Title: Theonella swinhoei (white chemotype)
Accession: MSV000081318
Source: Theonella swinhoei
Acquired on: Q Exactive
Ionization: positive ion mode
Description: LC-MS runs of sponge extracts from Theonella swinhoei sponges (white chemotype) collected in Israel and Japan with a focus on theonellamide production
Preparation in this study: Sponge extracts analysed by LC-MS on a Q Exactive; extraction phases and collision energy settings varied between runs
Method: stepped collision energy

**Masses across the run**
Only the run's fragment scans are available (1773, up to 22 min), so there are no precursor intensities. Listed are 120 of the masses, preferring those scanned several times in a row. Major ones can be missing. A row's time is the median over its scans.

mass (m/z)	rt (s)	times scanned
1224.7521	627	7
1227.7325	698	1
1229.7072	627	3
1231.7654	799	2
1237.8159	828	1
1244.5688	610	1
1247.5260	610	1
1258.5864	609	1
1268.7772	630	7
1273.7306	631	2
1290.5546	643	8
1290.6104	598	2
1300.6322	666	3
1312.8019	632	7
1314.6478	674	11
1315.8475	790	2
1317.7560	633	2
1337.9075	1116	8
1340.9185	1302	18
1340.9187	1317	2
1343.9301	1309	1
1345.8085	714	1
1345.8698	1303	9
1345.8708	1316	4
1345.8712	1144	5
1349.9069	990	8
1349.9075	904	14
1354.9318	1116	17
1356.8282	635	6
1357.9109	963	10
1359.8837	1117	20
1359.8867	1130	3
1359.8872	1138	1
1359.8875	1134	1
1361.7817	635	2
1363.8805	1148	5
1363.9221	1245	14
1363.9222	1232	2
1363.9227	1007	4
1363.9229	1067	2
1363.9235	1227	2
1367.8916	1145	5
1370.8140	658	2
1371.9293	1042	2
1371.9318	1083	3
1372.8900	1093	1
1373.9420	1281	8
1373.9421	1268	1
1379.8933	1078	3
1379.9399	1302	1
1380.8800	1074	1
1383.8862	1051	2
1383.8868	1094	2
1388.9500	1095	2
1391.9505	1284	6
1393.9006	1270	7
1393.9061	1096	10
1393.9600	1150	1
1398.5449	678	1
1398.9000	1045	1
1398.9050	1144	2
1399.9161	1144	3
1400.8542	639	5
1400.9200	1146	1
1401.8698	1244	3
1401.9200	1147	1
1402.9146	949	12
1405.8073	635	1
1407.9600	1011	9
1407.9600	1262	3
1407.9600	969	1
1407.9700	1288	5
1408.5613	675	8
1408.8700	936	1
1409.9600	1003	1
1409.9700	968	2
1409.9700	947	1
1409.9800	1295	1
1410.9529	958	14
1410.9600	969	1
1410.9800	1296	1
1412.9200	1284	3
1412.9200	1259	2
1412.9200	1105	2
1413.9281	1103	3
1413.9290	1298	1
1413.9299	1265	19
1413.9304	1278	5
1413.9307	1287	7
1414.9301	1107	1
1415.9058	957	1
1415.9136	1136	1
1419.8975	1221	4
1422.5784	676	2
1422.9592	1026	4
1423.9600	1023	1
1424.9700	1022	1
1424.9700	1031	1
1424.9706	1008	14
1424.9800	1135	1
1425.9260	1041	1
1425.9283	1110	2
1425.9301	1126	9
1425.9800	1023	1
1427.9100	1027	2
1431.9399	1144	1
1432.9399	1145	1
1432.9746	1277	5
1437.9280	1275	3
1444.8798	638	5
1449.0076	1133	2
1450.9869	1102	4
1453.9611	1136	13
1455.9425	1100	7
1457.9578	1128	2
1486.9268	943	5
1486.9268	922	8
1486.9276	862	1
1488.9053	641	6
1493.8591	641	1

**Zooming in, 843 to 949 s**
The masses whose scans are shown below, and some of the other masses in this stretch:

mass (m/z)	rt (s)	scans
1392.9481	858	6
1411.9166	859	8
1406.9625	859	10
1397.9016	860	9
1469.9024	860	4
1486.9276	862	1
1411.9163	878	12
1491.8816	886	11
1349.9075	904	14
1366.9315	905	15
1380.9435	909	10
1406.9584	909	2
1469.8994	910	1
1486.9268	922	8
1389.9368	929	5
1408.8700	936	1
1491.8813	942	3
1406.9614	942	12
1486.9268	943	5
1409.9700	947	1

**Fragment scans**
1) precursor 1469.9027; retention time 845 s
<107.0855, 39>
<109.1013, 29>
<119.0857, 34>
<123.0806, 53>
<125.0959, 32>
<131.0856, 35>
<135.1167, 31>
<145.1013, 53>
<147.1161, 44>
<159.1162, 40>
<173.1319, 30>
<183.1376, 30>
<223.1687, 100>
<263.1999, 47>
By mass alone: 119.0857 C9H11+, 109.1013 C8H13+, 107.0855 C8H11+.

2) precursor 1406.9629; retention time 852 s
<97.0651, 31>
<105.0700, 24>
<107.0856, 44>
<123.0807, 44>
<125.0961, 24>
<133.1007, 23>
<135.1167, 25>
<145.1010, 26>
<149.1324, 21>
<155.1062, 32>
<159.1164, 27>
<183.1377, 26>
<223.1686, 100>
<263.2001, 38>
Ion formula probably C78H136NO20+. Estimated probability 0.51.

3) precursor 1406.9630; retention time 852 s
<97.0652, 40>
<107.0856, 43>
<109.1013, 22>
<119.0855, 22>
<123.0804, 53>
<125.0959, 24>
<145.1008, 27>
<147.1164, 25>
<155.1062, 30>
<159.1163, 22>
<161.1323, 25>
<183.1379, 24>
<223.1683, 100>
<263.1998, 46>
Ion formula probably C78H136NO20+. This scan alone may not settle the call. Estimated probability 0.81.

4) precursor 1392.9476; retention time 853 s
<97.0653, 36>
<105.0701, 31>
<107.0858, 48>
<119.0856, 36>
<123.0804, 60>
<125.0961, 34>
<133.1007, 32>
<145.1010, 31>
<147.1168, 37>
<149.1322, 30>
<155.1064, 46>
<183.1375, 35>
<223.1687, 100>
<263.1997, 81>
Ion formula probably C77H134NO20+. Estimated probability 0.78.

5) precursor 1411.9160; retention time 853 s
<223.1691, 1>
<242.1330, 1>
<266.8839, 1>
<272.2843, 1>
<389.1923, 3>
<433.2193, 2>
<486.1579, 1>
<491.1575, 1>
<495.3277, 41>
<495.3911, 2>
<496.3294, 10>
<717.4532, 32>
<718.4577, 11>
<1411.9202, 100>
Ion formula probably C78H132NaO20+.

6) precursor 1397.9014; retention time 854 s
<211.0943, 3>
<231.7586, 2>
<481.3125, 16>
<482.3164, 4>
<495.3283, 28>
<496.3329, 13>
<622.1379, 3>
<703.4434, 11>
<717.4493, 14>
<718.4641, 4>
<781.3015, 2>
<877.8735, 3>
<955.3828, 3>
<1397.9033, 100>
Ion formula probably C77H130NaO20+. Estimated probability 0.70.
Structure candidates for C77H130O20 [M+Na]+, most likely first:
  COC1CC(C)OC(CCC(C)C(O)C(C)C2CC(O)CC(O)C(C)C(OC)CC3CC=CC(CC(O)CC=C(C)C=CC(=O)OC(C(C)CCC4CC(OC)CC(C)O4)C(C)C(O)C(C)C(O)CC(O)C(C)C(OC)CC4CC=CC(CC(O)CC=C(C)C=CC(=O)O2)O4)O3)C1: 19%
  swinholide G, COC1CC(C)OC(CCC(C)C(O)C(C)C2CC(O)CC(O)C(C)C(OC)CC3CC=CC(CC(O)CC=C(C)C=CC(=O)OC(C(C)C(O)C(C)CCC4CC(OC)CC(C)O4)C(C)C(O)CC(O)C(C)C(OC)CC4CC=CC(CC(O)CC=C(C)C=CC(=O)O2)O4)O3)C1: 11%
  swinholide B, COC1CC(C)OC(CCC(C)C(O)C(C)C2OC(=O)C=CC(C)=CCC(O)CC3C=CCC(CC(OC)C(C)C(O)CC(O)C(C)C(C(C)C(O)C(C)CCC4CC(OC)CC(C)O4)OC(=O)C=CC(C)=CCC(O)CC4C=CCC(CC(OC)CC(O)CC(O)C2C)O4)O3)C1: 11%
  Swinholide C/G, COC1CC(C)OC(CCC(C)C(O)C(C)C2OC(=O)C=CC(C)=CCC(O)CC3C=CCC(CC(OC)C(C)C(O)CC(O)C(C)C(C(C)C(O)C(C)CCC4CC(O)CC(C)O4)OC(=O)C=CC(C)=CCC(O)CC4C=CCC(CC(OC)C(C)C(O)CC(O)C2C)O4)O3)C1: 8%
  swinholide D, COC1CC(C)OC(CCC(C)C(O)C(C)C2OC(=O)C=CC(C)=CCC(O)CC3C=CCC(CC(OC)C(C)C(O)CC(O)C(C)C(C(C)C(O)C(C)CCC4CC(OC)CC(C)O4)OC(=O)C=CC(C)=CCC(O)CC4C=CCC(CC(O)C(C)C(O)CC(O)C2C)O4)O3)C1: 4%
  not listed: 47%

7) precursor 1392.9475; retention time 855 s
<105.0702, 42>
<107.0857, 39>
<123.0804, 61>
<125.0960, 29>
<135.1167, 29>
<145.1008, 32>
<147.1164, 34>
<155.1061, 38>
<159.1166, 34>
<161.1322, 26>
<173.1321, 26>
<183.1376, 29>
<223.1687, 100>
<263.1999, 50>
Ion formula probably C77H134NO20+. This ion alone may not settle the call. Estimated probability 0.69.

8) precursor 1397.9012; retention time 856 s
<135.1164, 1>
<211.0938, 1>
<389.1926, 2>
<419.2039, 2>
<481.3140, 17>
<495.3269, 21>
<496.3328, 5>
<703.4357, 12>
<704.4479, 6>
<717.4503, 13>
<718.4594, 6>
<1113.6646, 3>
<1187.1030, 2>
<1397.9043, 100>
Ion formula probably C77H130NaO20+.

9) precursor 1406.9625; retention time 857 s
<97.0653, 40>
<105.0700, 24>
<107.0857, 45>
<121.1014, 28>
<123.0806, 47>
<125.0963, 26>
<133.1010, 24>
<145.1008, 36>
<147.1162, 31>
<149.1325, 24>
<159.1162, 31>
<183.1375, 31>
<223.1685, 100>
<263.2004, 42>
Ion formula probably C78H136NO20+. Estimated probability 0.51.

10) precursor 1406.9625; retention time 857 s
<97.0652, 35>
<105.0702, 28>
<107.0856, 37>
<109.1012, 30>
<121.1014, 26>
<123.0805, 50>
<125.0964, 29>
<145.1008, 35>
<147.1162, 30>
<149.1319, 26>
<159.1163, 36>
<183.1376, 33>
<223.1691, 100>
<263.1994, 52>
Ion formula probably C78H136NO20+.

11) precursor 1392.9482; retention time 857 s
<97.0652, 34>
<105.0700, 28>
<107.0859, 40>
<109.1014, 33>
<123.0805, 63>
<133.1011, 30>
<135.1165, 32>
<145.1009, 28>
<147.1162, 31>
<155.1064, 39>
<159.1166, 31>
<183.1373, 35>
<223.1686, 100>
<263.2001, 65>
Ion formula probably C77H134NO20+. Estimated probability 0.78.

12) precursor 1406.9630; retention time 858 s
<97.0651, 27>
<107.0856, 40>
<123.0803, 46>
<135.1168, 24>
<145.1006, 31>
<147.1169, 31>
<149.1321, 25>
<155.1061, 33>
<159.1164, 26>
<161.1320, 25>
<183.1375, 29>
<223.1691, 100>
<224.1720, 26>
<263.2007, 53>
Ion formula probably C78H136NO20+. Estimated probability 0.51.

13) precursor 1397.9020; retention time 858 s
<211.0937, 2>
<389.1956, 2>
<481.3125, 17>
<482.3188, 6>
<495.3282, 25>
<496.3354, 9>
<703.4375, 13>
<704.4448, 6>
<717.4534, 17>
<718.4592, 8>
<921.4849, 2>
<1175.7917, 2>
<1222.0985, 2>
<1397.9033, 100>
Tentatively swinholide B, COC1CC(C)OC(CCC(C)C(O)C(C)C2OC(=O)C=CC(C)=CCC(O)CC3C=CCC(CC(OC)C(C)C(O)CC(O)C(C)C(C(C)C(O)C(C)CCC4CC(OC)CC(C)O4)OC(=O)C=CC(C)=CCC(O)CC4C=CCC(CC(OC)CC(O)CC(O)C2C)O4)O3)C1 or a related isomer (C77H130O20, [M+Na]+). Estimated probability 0.51.

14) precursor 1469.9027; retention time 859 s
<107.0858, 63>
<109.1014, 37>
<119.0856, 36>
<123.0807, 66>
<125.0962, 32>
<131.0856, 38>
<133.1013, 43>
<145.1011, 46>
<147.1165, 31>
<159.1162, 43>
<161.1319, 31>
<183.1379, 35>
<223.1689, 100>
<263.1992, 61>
By mass alone: 119.0856 C9H11+, 109.1014 C8H13+, 107.0858 C8H11+.

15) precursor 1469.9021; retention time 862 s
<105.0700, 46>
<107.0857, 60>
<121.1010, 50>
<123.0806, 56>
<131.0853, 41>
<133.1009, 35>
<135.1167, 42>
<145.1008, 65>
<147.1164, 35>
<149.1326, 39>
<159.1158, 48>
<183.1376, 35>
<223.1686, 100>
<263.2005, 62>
By mass alone: 107.0857 C8H11+, 105.0700 C8H9+.

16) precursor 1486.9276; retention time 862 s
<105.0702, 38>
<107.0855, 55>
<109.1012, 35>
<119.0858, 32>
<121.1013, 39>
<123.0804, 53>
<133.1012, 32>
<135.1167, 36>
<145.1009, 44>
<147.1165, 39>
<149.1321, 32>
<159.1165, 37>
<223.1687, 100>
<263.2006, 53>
By mass alone: 119.0858 C9H11+, 109.1012 C8H13+, 107.0855 C8H11+, 105.0702 C8H9+.

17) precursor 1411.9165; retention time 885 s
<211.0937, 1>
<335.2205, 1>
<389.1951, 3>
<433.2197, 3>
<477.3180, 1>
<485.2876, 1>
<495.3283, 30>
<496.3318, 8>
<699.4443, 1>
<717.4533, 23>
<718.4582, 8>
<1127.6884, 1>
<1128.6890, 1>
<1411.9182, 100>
Ion formula probably C78H132NaO20+.

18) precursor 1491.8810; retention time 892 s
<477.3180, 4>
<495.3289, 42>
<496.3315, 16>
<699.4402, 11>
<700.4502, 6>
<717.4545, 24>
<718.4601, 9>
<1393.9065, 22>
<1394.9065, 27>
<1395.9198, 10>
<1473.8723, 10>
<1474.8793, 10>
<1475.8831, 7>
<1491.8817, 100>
Mass differences fit H2O to 1473.8723, H3PO4 to 1393.9065.

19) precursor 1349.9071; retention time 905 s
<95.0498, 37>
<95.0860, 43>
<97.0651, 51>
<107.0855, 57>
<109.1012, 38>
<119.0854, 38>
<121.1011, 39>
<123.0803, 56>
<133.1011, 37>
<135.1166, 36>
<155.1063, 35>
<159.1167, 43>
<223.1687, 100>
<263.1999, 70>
By mass alone: 119.0854 C9H11+, 109.1012 C8H13+, 107.0855 C8H11+, 97.0651 C6H9O+, 95.0860 C7H11+.

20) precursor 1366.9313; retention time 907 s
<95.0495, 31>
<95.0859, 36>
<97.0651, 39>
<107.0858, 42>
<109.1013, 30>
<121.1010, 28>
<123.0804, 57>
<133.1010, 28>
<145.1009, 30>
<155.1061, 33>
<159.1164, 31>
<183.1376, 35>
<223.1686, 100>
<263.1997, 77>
By mass alone: 109.1013 C8H13+, 107.0858 C8H11+, 97.0651 C6H9O+, 95.0859 C7H11+, 95.0495 C6H7O+.

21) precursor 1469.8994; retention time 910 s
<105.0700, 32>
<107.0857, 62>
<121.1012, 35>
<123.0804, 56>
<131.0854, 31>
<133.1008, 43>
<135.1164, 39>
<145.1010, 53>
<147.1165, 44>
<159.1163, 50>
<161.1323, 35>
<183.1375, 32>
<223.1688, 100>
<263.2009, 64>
By mass alone: 107.0857 C8H11+, 105.0700 C8H9+.

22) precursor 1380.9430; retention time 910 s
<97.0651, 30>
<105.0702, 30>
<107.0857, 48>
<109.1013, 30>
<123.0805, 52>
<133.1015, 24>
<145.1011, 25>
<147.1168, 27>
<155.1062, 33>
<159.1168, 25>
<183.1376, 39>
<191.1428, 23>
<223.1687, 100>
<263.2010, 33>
Ion formula probably C76H134NO20+. Estimated probability 0.78.

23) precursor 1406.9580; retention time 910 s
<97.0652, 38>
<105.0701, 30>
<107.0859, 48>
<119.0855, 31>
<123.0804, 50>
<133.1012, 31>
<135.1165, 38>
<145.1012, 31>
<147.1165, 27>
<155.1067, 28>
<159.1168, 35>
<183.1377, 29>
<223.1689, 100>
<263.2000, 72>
Ion formula probably C78H136NO20+. Estimated probability 0.51.

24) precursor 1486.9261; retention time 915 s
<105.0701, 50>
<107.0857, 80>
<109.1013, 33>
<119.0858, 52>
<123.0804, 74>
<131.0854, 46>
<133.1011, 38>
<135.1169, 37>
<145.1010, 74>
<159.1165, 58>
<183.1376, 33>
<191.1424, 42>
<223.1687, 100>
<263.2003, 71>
By mass alone: 119.0858 C9H11+, 109.1013 C8H13+, 107.0857 C8H11+, 105.0701 C8H9+.

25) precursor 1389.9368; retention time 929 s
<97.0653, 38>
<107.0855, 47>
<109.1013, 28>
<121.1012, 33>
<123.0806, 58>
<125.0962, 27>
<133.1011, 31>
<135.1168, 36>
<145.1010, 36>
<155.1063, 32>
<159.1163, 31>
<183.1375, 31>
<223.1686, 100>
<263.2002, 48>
Ion formula probably C78H133O20+. Estimated probability 0.81.

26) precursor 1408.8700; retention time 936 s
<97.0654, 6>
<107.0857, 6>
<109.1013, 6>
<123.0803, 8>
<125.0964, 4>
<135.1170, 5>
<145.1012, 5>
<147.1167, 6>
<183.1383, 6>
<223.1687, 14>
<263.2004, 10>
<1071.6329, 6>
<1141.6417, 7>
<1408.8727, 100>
By mass alone: 109.1013 C8H13+, 107.0857 C8H11+, 97.0654 C6H9O+.

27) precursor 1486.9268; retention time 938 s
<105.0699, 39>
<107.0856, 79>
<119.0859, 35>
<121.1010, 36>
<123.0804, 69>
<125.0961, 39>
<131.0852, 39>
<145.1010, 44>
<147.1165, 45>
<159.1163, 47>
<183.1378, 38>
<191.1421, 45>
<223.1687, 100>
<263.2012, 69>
By mass alone: 119.0859 C9H11+, 107.0856 C8H11+, 105.0699 C8H9+.

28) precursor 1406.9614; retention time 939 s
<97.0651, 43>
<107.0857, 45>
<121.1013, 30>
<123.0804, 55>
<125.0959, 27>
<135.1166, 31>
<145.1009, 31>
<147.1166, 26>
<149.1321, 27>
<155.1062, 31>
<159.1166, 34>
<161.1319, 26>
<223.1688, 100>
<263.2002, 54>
Ion formula probably C78H136NO20+. Estimated probability 0.51.

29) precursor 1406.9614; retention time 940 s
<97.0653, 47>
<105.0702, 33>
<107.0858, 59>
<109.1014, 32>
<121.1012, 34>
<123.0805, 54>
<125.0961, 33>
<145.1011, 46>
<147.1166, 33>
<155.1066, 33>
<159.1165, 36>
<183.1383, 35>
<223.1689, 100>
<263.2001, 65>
Ion formula probably C78H136NO20+. Estimated probability 0.51.

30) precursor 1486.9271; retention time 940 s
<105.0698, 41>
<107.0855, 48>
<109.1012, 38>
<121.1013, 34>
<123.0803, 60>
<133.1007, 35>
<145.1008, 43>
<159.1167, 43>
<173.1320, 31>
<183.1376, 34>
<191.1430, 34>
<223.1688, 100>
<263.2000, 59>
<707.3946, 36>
By mass alone: 109.1012 C8H13+, 107.0855 C8H11+, 105.0698 C8H9+.

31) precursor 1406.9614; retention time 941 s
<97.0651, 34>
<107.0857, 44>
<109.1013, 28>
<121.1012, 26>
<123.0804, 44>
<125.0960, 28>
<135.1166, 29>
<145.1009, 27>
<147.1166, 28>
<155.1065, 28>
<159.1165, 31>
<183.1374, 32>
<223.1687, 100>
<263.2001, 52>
Ion formula probably C78H136NO20+. Estimated probability 0.51.

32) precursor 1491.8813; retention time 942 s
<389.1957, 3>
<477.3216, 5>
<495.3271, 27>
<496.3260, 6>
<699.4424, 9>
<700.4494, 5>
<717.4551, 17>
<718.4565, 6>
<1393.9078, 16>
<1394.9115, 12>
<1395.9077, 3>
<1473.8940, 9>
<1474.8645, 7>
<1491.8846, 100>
Mass differences fit NH3 to 1474.8645, H3PO4 to 1393.9078.

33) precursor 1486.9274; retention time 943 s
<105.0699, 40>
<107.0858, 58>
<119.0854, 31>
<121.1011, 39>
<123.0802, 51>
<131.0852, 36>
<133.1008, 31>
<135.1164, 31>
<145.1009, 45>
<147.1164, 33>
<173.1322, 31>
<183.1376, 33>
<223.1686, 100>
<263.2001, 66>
By mass alone: 119.0854 C9H11+, 107.0858 C8H11+, 105.0699 C8H9+.

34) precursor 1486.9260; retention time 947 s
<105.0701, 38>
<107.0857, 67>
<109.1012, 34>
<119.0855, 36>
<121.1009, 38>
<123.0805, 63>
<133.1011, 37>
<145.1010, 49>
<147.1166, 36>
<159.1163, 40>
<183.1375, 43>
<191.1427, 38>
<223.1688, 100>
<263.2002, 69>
By mass alone: 119.0855 C9H11+, 109.1012 C8H13+, 107.0857 C8H11+, 105.0701 C8H9+.

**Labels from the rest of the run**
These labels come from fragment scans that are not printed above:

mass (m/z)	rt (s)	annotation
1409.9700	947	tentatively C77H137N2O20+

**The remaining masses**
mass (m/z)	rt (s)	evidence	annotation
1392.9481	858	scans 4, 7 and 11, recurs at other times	tentatively C77H134NO20+ (perhaps background, or a peak's tail)
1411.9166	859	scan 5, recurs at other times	tentatively C78H132NaO20+ (perhaps background, or a peak's tail)
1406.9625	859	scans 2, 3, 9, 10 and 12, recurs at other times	tentatively C78H136NO20+ (perhaps background, or a peak's tail)
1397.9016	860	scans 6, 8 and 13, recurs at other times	tentatively swinholide B or an isomer, C77H130O20 [M+Na]+ (perhaps background, or a peak's tail)
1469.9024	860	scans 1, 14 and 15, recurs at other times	not assigned (perhaps background, or a peak's tail)
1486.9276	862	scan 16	not assigned
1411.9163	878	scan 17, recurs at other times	tentatively C78H132NaO20+ (perhaps background, or a peak's tail)
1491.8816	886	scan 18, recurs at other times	not assigned (perhaps background, or a peak's tail)
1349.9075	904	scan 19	not assigned
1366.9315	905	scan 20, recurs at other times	not assigned (perhaps background, or a peak's tail)
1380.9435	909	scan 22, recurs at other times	tentatively C76H134NO20+ (perhaps background, or a peak's tail)
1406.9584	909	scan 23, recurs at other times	tentatively C78H136NO20+ (perhaps background, or a peak's tail)
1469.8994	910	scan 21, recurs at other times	not assigned (perhaps background, or a peak's tail)
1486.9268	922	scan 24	not assigned
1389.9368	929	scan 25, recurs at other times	tentatively C78H133O20+ (perhaps background, or a peak's tail)
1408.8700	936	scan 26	not assigned
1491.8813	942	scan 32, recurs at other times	not assigned (perhaps background, or a peak's tail)
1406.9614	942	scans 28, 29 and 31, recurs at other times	tentatively C78H136NO20+ (perhaps background, or a peak's tail)
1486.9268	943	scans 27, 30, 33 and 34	not assigned